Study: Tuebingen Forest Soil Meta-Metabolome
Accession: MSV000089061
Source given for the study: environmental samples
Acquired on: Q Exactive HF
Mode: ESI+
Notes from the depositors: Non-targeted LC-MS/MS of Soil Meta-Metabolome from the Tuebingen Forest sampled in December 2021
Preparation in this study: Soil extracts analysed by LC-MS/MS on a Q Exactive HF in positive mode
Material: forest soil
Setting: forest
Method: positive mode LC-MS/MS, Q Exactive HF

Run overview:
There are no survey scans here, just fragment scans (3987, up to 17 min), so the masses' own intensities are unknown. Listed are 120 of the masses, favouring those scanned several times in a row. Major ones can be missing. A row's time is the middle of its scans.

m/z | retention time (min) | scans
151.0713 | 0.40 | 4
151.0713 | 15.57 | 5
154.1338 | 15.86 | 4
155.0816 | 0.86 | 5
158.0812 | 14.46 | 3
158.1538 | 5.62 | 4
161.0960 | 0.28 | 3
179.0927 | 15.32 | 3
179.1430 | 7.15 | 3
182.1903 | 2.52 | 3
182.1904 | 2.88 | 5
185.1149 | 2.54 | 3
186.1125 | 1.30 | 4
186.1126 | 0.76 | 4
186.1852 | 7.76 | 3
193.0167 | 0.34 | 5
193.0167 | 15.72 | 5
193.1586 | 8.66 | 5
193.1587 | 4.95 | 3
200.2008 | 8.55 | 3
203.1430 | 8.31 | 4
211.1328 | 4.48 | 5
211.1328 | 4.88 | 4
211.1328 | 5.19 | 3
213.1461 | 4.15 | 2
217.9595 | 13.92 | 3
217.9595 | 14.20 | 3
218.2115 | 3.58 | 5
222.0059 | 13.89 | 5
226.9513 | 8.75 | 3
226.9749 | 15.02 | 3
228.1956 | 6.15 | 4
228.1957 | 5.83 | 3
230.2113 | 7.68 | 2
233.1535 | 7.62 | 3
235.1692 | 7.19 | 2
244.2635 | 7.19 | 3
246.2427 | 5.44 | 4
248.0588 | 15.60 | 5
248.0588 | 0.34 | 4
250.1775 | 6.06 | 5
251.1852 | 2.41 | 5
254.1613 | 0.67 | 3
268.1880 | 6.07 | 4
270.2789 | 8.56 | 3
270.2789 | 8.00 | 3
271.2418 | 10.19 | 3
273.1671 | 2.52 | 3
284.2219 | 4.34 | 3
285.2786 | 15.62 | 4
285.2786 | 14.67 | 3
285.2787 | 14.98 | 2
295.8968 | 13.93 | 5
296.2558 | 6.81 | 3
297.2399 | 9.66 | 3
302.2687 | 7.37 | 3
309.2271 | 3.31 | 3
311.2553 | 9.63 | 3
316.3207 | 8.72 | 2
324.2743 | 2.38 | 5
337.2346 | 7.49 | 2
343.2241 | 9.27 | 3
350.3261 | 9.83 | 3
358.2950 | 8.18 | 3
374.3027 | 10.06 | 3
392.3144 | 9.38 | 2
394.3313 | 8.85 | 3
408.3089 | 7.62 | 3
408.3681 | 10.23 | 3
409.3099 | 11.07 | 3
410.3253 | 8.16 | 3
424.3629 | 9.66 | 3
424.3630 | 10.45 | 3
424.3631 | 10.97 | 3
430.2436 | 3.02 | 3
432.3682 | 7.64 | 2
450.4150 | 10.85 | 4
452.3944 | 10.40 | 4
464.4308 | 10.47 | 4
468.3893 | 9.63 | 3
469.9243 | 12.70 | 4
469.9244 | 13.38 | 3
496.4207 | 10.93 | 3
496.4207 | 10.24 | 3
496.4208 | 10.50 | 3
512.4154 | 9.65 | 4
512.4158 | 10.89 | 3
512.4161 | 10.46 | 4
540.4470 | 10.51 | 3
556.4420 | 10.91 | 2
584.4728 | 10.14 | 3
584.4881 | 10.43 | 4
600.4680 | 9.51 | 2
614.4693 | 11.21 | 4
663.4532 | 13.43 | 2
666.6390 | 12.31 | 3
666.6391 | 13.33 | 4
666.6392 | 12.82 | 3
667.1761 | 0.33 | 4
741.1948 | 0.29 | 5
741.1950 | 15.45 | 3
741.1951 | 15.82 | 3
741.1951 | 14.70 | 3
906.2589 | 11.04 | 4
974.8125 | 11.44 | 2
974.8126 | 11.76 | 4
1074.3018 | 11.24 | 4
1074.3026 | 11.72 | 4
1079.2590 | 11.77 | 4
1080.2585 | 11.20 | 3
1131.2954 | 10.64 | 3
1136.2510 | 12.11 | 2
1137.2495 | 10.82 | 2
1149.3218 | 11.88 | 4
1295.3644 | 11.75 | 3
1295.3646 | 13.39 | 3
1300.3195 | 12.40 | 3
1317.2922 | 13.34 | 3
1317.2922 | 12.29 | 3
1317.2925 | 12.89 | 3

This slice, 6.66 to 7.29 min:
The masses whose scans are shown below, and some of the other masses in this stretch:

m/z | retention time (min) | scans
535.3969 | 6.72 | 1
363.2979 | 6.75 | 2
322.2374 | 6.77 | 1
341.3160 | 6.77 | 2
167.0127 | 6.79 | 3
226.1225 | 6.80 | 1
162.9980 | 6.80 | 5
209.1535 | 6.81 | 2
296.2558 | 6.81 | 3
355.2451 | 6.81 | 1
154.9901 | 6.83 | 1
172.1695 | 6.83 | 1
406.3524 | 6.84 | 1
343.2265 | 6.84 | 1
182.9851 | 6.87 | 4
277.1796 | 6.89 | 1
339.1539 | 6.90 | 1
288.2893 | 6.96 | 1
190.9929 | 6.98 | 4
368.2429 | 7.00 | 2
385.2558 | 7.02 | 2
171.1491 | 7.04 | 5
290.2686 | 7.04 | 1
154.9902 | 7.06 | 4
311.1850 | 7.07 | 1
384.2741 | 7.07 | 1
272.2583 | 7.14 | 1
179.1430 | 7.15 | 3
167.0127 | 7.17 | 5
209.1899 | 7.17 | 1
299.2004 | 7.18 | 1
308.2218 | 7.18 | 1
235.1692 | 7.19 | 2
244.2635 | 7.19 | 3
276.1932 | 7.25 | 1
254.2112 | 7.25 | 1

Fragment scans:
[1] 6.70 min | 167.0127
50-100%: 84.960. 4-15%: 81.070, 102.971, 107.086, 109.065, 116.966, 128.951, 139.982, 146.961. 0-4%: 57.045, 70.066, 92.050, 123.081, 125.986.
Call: Reads as inorganic or metal-containing ion. This scan alone may not settle the call. Confidence 0.78.

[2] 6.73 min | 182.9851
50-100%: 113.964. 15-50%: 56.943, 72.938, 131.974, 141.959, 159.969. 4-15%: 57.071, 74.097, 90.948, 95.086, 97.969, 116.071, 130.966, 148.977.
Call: Reads as inorganic or metal-containing ion. Confidence 0.80.

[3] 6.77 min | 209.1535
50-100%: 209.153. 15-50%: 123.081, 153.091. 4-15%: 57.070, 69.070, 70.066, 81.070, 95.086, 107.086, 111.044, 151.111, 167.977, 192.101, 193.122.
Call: Losses from the precursor: C4H8 to 153.091. Fragments with one fitting formula: 123.081 C8H11O+, 111.044 C6H7O2+, 107.086 C8H11+, 95.086 C7H11+, 81.070 C6H9+, 69.070 C5H9+, 57.070 C4H9+. No formula scored well. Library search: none.

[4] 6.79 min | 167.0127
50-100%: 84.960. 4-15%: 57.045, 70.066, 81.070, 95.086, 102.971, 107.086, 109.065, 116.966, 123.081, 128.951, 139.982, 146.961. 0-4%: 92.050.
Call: Reads as inorganic or metal-containing ion. This scan alone may not settle the call. Confidence 0.78.

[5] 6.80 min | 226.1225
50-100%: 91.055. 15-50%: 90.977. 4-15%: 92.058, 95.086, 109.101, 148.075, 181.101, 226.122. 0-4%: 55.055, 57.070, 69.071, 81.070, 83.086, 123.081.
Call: Ion formula C15H16NO+; adduct and structure open. Confidence 1.00.
Annotated peaks: 226.122: precursor; 148.075: C9H10NO+ (loss of C6H6); 95.086: C7H11+ (loss of C8H5NO); 91.055: C7H7+ (loss of C8H9NO)

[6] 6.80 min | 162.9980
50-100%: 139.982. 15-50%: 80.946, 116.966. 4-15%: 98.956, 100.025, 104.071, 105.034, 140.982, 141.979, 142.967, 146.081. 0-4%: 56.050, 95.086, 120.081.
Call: Reads as inorganic or metal-containing ion. Confidence 0.80.

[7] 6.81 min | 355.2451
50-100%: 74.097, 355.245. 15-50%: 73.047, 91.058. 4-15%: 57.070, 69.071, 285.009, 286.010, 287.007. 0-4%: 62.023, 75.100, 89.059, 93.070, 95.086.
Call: Fragments with one fitting formula: 95.086 C7H11+, 93.070 C7H9+, 74.097 C4H12N+, 57.070 C4H9+. No formula scored well. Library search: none.

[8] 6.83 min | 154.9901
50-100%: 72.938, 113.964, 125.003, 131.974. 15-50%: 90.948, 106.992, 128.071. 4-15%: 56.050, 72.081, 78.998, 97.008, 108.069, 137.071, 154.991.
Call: Reads as iron adduct ion (FeC4H7N2O+). Confidence 0.90.

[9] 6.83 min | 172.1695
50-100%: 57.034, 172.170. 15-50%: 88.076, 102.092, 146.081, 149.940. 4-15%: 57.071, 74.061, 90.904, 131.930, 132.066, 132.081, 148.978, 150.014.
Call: Ion C10H22NO+, likely [M+H]+ of C10H21NO; structure open. Confidence 0.92.
Annotated peaks: 172.170: precursor; 102.092: C5H12NO+ (loss of C5H10); 88.076: C4H10NO+ (loss of C6H12); 74.061: C3H8NO+ (loss of C7H14); 57.071: C4H9+ (loss of C6H13NO); 57.034: C3H5O+ (loss of C7H17N)

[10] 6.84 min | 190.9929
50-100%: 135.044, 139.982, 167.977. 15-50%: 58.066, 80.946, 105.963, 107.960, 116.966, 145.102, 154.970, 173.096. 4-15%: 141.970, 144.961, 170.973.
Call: Reads as inorganic or metal-containing ion. Confidence 0.80.

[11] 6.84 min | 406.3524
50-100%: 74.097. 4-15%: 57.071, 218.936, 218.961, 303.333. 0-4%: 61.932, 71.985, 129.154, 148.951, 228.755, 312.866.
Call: Fragments with one fitting formula: 74.097 C4H12N+. Candidate ion formulas, none certain: C22H48NO5+, score 0.47. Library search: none.

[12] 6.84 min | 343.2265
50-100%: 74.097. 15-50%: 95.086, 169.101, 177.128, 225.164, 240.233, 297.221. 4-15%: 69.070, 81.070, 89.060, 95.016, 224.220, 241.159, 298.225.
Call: Ion formula C22H31O3+; adduct and structure open.

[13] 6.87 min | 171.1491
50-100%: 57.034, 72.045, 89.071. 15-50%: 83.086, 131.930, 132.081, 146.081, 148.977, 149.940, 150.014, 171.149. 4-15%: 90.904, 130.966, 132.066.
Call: Ion C9H19N2O+, likely [M+H]+ of C9H18N2O; structure open. Confidence 0.81.
Annotated peaks: 171.149: precursor; 89.071: C3H9N2O+ (loss of C6H10); 83.086: C6H11+ (loss of C3H8N2O); 72.045: C3H6NO+ (loss of C6H13N); 57.034: C3H5O+ (loss of C6H14N2)

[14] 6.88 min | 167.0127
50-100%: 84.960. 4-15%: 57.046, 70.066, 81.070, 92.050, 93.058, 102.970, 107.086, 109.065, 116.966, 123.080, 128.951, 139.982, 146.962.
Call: Reads as inorganic or metal-containing ion. This scan alone may not settle the call. Confidence 0.78.

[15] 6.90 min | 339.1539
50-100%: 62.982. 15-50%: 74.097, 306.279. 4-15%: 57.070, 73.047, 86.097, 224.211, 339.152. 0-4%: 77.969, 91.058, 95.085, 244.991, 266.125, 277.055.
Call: Fragments with one fitting formula: 86.097 C5H12N+, 74.097 C4H12N+, 57.070 C4H9+. No formula scored well. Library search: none.

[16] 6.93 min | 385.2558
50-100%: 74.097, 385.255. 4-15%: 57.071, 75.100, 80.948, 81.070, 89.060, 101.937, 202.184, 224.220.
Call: Fragments with one fitting formula: 89.060 C4H9O2+, 81.070 C6H9+, 74.097 C4H12N+. No formula scored well. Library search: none.

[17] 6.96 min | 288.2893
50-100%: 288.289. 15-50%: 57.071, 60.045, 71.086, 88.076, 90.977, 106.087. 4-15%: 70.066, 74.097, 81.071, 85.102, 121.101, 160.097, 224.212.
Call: Ion formula C17H38NO2+; adduct and structure open. Confidence 1.00. Class: Fatty Acyls.
Annotated peaks: 288.289: precursor; 121.101: C9H13+; 85.102: C6H13+; 81.071: C6H9+; 71.086: C5H11+; 57.071: C4H9+

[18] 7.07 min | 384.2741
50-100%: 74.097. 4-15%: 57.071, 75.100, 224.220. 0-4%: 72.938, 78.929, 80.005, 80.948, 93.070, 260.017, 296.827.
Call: Ion formula C21H38NO5+; adduct and structure open. Confidence 0.99.
Annotated peaks: 74.097: C4H12N+; 57.071: C4H9+

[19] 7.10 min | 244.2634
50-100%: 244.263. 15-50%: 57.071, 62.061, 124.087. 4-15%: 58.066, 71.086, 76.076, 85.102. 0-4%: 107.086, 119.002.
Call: Ion C15H34NO+, likely [M+H]+ of C15H33NO; structure open. Confidence 0.89.
Annotated peaks: 244.263: precursor; 85.102: C6H13+ (loss of C9H21NO); 76.076: C3H10NO+ (loss of C12H24); 71.086: C5H11+ (loss of C10H23NO); 62.061: C2H8NO+ (loss of C13H26); 58.066: C3H8N+ (loss of C12H26O); 57.071: C4H9+ (loss of C11H25NO)
Candidates for C15H33NO [M+H]+, with the chance of each: 2-(tridecan-2-ylamino)ethanol, CCCCCCCCCCCC(C)NCCO (0.31); not listed (0.69)

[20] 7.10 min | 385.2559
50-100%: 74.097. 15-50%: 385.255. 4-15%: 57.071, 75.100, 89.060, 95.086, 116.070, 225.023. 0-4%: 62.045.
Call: Fragments with one fitting formula: 116.070 C5H10NO2+, 89.060 C4H9O2+, 74.097 C4H12N+. No formula scored well. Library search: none.

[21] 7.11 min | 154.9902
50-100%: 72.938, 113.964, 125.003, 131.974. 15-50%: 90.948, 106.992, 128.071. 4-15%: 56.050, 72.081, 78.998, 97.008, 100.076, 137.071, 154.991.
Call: Reads as iron adduct ion (FeC4H7N2O+). Confidence 0.90.

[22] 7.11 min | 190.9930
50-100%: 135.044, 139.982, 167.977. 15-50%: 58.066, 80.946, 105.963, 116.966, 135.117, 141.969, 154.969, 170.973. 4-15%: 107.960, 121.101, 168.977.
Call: Reads as inorganic or metal-containing ion. Confidence 0.80.

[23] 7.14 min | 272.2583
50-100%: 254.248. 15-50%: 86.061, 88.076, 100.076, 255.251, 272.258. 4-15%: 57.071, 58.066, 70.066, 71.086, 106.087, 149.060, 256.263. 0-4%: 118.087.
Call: Ion C16H34NO2+, likely [M+H]+ of C16H33NO2; structure open. Confidence 0.78.
Annotated peaks: 272.258: precursor; 254.248: C16H32NO+ (loss of H2O); 106.087: C4H12NO2+ (loss of C12H22); 100.076: C5H10NO+ (loss of C11H24O); 88.076: C4H10NO+ (loss of C12H24O); 86.061: C4H8NO+ (loss of C12H26O); 71.086: C5H11+; 70.066: C4H8N+; 58.066: C3H8N+; 57.071: C4H9+
Candidates for C16H33NO2 [M+H]+, with the chance of each: CCCCCCCCCCCCN1CCOC(O)C1 (in silico) (0.11); not listed (0.89)

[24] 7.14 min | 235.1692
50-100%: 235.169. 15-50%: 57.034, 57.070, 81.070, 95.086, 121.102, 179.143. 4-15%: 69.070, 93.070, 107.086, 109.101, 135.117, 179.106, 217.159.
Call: Ion C15H23O2+, likely [M+H]+ of C15H22O2; structure open. Confidence 0.83.
Annotated peaks: 235.169: precursor; 217.159: C15H21O+ (loss of H2O); 179.143: C12H19O+ (loss of C3H4O); 179.106: C11H15O2+ (loss of C4H8); 135.117: C10H15+ (loss of C5H8O2); 121.102: C9H13+ (loss of C6H10O2); 109.101: C8H13+ (loss of C7H10O2); 107.086: C8H11+ (loss of C7H12O2); 95.086: C7H11+ (loss of C8H12O2); 93.070: C7H9+ (loss of C8H14O2); 81.070: C6H9+ (loss of C9H14O2); 69.070: C5H9+ (loss of C10H14O2); 57.070: C4H9+ (loss of C11H14O2); 57.034: C3H5O+ (loss of C12H18O)

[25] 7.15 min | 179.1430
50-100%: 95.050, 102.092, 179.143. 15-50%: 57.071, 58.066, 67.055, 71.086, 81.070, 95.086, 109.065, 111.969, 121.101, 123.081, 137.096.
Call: Ion formula C12H19O+; adduct and structure open. Confidence 0.99.
Annotated peaks: 179.143: precursor; 137.096: C9H13O+ (loss of C3H6); 123.081: C8H11O+ (loss of C4H8); 121.101: C9H13+ (loss of C3H6O); 109.065: C7H9O+ (loss of C5H10); 95.086: C7H11+ (loss of C5H8O); 95.050: C6H7O+ (loss of C6H12); 81.070: C6H9+ (loss of C6H10O); 71.086: C5H11+ (loss of C7H8O); 67.055: C5H7+ (loss of C7H12O); 57.071: C4H9+ (loss of C8H10O)

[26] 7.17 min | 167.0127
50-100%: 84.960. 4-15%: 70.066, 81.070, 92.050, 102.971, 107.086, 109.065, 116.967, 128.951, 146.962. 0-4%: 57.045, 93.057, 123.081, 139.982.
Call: Reads as inorganic or metal-containing ion. This scan alone may not settle the call. Confidence 0.78.

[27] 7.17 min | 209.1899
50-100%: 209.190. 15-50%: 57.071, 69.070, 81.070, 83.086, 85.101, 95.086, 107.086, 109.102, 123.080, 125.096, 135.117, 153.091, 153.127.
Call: Precursor ion composition C14H25O+; no structure assigned.
Annotated peaks: 209.190: precursor; 153.127: C10H17O+ (loss of C4H8); 135.117: C10H15+ (loss of C4H10O); 125.096: C8H13O+ (loss of C6H12); 123.080: C8H11O+ (loss of C6H14); 109.102: C8H13+ (loss of C6H12O); 107.086: C8H11+ (loss of C6H14O); 95.086: C7H11+ (loss of C7H14O); 85.101: C6H13+ (loss of C8H12O); 83.086: C6H11+ (loss of C8H14O); 81.070: C6H9+ (loss of C8H16O); 69.070: C5H9+ (loss of C9H16O); 57.071: C4H9+ (loss of C10H16O)

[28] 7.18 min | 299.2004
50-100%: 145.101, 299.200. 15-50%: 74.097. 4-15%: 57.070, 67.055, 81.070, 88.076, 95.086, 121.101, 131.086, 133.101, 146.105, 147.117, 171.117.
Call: Ion formula C20H27O2+; adduct and structure open. Confidence 1.00.
Annotated peaks: 299.200: precursor; 171.117: C13H15+ (loss of C7H12O2); 147.117: C11H15+ (loss of C9H12O2); 145.101: C11H13+ (loss of C9H14O2); 133.101: C10H13+ (loss of C10H14O2); 131.086: C10H11+ (loss of C10H16O2); 121.101: C9H13+ (loss of C11H14O2); 95.086: C7H11+; 81.070: C6H9+; 67.055: C5H7+; 57.070: C4H9+

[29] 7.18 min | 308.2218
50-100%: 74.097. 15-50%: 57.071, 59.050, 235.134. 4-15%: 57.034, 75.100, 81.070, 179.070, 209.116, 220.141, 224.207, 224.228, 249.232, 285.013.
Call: Ion formula C18H30NO3+; adduct and structure open. Confidence 0.99.
Annotated peaks: 235.134: C14H19O3+ (loss of C4H11N); 81.070: C6H9+; 74.097: C4H12N+; 59.050: C3H7O+; 57.071: C4H9+; 57.034: C3H5O+

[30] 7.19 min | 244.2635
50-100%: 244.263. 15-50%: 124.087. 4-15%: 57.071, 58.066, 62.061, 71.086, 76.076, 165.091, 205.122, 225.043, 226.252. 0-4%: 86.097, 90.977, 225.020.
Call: Ion C15H34NO+, likely [M+H]+ of C15H33NO; structure open. Confidence 0.84.
Annotated peaks: 244.263: precursor; 86.097: C5H12N+ (loss of C10H22O); 76.076: C3H10NO+ (loss of C12H24); 71.086: C5H11+ (loss of C10H23NO); 62.061: C2H8NO+ (loss of C13H26); 58.066: C3H8N+ (loss of C12H26O); 57.071: C4H9+ (loss of C11H25NO)
Candidates for C15H33NO [M+H]+, with the chance of each: 2-[dodecyl(methyl)amino]ethanol, CCCCCCCCCCCCN(C)CCO (0.06); laurixamine, CCCCCCCCCCCCOCCCN (0.05); N-methyl-N-tetradecylhydroxylamine, CCCCCCCCCCCCCCN(C)O (0.04); not listed (0.85)

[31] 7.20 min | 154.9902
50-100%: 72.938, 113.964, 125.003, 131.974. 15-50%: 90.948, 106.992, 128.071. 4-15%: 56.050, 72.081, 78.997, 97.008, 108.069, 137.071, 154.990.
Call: Reads as iron adduct ion (FeC4H7N2O+). Confidence 0.90.

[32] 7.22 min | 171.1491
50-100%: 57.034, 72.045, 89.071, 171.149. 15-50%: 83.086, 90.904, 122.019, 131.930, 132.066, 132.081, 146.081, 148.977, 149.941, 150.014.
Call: Ion C9H19N2O+, likely [M+H]+ of C9H18N2O; structure open. Confidence 0.81.
Annotated peaks: 171.149: precursor; 89.071: C3H9N2O+ (loss of C6H10); 83.086: C6H11+ (loss of C3H8N2O); 72.045: C3H6NO+ (loss of C6H13N); 57.034: C3H5O+ (loss of C6H14N2)

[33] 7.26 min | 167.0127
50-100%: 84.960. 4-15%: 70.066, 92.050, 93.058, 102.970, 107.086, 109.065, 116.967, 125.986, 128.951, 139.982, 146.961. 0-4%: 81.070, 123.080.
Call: Reads as inorganic or metal-containing ion. This scan alone may not settle the call. Confidence 0.78.

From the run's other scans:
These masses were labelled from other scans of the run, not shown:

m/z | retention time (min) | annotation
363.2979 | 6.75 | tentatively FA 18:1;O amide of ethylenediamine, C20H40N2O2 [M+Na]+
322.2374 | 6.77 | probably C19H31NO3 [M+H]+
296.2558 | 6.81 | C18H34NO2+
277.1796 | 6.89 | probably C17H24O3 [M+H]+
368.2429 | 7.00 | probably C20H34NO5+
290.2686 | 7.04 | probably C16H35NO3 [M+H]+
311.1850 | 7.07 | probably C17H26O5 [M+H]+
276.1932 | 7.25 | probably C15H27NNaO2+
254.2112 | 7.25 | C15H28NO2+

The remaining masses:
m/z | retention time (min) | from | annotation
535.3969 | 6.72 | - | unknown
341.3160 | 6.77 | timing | probably [M+H]+ of the molecule that gives 363.2979 (tentatively FA 18:1;O amide of ethylenediamine)
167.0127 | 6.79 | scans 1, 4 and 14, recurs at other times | probably an inorganic or metal-containing ion (perhaps background, or a peak's tail)
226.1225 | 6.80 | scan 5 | C15H16NO+
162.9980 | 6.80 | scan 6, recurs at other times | probably an inorganic or metal-containing ion (perhaps background, or a peak's tail)
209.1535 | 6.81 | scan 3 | unknown
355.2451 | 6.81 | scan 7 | unknown
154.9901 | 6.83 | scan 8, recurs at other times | probably an iron adduct ion (perhaps background, or a peak's tail)
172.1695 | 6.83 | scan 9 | probably C10H21NO [M+H]+
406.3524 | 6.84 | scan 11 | unknown
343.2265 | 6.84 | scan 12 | probably C22H31O3+
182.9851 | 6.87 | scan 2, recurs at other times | probably an inorganic or metal-containing ion (perhaps background, or a peak's tail)
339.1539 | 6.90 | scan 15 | unknown
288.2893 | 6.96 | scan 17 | C17H38NO2+
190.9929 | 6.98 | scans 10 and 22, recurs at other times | probably an inorganic or metal-containing ion (perhaps background, or a peak's tail)
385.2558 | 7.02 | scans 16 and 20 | unknown
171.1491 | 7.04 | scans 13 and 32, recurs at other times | probably C9H18N2O [M+H]+ (perhaps background, or a peak's tail)
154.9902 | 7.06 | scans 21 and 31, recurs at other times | probably an iron adduct ion (perhaps background, or a peak's tail)
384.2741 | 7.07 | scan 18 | C21H38NO5+
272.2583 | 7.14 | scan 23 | probably C16H33NO2 [M+H]+
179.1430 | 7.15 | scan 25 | C12H19O+
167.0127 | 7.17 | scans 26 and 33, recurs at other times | probably an inorganic or metal-containing ion (perhaps background, or a peak's tail)
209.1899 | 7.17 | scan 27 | C14H25O+
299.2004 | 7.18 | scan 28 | C20H27O2+
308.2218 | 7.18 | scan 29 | C18H30NO3+
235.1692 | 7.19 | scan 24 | probably C15H22O2 [M+H]+
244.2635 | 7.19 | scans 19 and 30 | probably C15H33NO [M+H]+

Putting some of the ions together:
- At 6.75 min, 2 masses probably come from one molecule, tentatively FA 18:1;O amide of ethylenediamine (C20H40N2O2): 363.2979 [M+Na]+ and 341.3160 [M+H]+.